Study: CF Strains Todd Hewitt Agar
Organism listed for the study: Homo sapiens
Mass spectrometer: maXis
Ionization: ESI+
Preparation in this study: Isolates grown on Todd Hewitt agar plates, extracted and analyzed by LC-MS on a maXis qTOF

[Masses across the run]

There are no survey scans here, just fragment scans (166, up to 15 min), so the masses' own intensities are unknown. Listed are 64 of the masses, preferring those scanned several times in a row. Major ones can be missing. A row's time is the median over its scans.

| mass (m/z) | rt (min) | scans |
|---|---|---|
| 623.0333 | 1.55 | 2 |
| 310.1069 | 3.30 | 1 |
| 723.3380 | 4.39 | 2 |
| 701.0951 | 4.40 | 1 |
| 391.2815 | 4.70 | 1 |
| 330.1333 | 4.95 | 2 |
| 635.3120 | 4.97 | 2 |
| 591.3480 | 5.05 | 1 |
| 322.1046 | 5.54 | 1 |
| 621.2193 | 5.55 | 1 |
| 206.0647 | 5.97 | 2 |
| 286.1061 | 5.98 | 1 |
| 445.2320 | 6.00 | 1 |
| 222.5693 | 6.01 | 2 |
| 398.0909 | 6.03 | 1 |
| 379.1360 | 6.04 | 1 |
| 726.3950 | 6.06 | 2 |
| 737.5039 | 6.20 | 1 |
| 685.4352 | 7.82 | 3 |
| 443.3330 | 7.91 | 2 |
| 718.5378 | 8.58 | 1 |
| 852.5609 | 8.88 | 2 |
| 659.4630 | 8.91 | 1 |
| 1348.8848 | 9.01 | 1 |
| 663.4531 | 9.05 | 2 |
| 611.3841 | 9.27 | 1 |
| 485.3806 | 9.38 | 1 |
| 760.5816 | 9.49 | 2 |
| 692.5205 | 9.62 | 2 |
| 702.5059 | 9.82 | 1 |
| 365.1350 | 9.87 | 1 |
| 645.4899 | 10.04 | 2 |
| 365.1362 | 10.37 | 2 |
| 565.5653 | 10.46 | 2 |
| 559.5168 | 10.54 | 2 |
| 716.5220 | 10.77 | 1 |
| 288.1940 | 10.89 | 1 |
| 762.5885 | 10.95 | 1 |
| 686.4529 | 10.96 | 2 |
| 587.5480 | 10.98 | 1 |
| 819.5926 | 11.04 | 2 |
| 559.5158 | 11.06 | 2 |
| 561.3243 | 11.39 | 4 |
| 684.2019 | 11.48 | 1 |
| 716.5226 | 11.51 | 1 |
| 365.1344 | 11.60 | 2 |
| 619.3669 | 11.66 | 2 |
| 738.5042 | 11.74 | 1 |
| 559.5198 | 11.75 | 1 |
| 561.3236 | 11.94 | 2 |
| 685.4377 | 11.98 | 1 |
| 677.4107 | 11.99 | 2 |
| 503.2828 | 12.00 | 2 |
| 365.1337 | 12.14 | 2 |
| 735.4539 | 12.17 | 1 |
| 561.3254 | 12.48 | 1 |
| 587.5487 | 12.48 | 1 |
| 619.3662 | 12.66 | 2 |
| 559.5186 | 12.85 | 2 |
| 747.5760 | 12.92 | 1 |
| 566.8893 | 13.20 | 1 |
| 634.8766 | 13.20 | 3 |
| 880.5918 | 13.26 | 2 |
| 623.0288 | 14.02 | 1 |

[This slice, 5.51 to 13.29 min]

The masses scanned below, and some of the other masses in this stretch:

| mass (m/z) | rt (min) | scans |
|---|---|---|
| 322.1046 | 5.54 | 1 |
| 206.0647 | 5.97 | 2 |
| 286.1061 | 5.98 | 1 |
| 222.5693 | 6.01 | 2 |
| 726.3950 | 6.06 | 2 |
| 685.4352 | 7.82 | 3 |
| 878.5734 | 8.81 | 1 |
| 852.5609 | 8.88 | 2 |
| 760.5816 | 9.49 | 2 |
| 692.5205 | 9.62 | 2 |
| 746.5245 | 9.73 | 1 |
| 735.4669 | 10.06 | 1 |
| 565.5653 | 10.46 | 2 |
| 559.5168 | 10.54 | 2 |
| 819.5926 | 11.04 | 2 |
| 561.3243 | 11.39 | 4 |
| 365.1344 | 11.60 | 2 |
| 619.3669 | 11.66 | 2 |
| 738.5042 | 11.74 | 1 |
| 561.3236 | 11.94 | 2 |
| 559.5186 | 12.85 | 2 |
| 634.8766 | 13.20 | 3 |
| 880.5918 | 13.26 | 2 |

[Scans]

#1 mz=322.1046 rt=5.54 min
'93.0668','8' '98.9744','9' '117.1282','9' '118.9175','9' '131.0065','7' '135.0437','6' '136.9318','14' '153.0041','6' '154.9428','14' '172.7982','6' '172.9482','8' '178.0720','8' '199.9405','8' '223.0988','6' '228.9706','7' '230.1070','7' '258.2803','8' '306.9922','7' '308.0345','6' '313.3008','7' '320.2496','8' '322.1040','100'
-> Composition C17H17NNaO4+; not identified further. This ion alone may not settle the call.

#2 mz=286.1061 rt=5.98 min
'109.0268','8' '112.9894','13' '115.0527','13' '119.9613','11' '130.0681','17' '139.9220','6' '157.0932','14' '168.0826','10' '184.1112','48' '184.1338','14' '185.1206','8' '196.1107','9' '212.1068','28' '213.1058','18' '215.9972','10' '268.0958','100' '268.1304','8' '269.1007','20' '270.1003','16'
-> Neutral losses: H2O to 268.0958, C2H2O3 to 212.1068. No formula scored well. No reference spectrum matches.

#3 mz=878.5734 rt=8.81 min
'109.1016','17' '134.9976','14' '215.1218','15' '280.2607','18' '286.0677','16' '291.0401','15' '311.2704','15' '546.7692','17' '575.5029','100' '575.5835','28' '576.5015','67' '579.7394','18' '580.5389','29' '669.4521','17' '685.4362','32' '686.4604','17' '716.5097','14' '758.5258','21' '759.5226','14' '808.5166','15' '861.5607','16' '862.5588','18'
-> Best ion formula, uncertain: C45H85NO13P+. Estimated probability 0.82.
Peaks:
- 109.1016: C8H13+
- 280.2607: C18H34NO+
- 291.0401: C14H12O5P+
- 311.2704: C23H35+
- 575.5029: C37H67O4+
- 758.5258: C41H77NO9P+ (C4H8O4 lost)

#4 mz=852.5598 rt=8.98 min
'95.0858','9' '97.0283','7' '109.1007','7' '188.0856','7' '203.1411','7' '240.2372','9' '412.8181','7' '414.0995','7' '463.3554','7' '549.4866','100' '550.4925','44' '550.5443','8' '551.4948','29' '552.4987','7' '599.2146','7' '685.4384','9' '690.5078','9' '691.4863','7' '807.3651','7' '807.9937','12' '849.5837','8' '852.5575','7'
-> Low-mass fragments fit 109.1007 C8H13+, 95.0858 C7H11+. No formula scored well. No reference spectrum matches.

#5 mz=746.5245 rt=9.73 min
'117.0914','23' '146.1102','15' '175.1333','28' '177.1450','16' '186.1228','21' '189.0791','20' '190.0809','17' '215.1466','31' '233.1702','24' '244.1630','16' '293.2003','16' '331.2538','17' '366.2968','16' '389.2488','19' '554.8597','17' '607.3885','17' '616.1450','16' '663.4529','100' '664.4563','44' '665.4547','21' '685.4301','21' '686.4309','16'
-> Low-mass fragments fit 117.0914 C6H13O2+. No formula scored well. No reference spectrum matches.

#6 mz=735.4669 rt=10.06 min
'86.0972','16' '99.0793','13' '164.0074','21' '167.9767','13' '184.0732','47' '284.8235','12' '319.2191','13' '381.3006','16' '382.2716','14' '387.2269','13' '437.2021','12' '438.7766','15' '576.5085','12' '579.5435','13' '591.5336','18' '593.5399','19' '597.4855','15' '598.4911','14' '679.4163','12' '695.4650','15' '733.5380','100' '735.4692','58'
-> Low-mass fragments fit 86.0972 C5H12N+. No formula scored well. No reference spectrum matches.

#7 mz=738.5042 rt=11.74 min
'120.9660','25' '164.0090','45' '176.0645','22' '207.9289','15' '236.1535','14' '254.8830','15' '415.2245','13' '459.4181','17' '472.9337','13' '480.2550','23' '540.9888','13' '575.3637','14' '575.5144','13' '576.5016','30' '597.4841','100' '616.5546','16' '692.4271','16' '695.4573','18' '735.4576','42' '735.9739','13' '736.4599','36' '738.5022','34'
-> C39H74NNaO8P+; most likely C39H74NO8P as [M+Na]+. No structure assigned.

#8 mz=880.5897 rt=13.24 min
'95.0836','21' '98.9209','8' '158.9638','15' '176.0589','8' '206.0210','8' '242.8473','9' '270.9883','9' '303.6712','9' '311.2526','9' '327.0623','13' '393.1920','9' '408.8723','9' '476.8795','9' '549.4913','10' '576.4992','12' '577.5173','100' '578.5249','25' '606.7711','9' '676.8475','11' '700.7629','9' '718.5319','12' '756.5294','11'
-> Best ion formula, uncertain: C45H87NO13P+. Estimated probability 0.85. Class: Glycerophospholipids.
Peaks:
- 206.0210: C6H9NO5P+
- 576.4992: C36H66NO4+
- 577.5173: C37H69O4+
- 578.5249: C33H73NO4P+
- 718.5319: C39H77NO8P+ (C6H10O5 lost)

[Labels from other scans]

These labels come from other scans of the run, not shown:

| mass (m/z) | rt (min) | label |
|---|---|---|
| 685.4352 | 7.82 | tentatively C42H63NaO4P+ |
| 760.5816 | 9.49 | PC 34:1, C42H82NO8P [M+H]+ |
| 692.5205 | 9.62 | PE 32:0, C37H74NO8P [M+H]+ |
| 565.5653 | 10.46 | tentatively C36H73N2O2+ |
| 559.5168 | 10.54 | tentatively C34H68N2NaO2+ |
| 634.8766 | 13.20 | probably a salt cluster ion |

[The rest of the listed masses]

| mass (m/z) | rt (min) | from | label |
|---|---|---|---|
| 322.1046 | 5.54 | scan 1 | probably C17H17NNaO4+ |
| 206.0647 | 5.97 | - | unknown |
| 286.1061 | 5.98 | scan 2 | unknown |
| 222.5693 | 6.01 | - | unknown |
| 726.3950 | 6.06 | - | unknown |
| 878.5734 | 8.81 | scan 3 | tentatively C45H85NO13P+ |
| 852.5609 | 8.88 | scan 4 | unknown |
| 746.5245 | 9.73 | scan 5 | unknown |
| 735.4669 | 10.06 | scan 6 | unknown |
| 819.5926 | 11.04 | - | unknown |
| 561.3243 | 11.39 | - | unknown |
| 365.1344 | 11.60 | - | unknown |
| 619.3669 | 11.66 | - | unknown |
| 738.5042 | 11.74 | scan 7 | probably C39H74NO8P [M+Na]+ |
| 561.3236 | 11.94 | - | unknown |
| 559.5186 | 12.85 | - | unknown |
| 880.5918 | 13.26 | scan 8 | tentatively C45H87NO13P+ |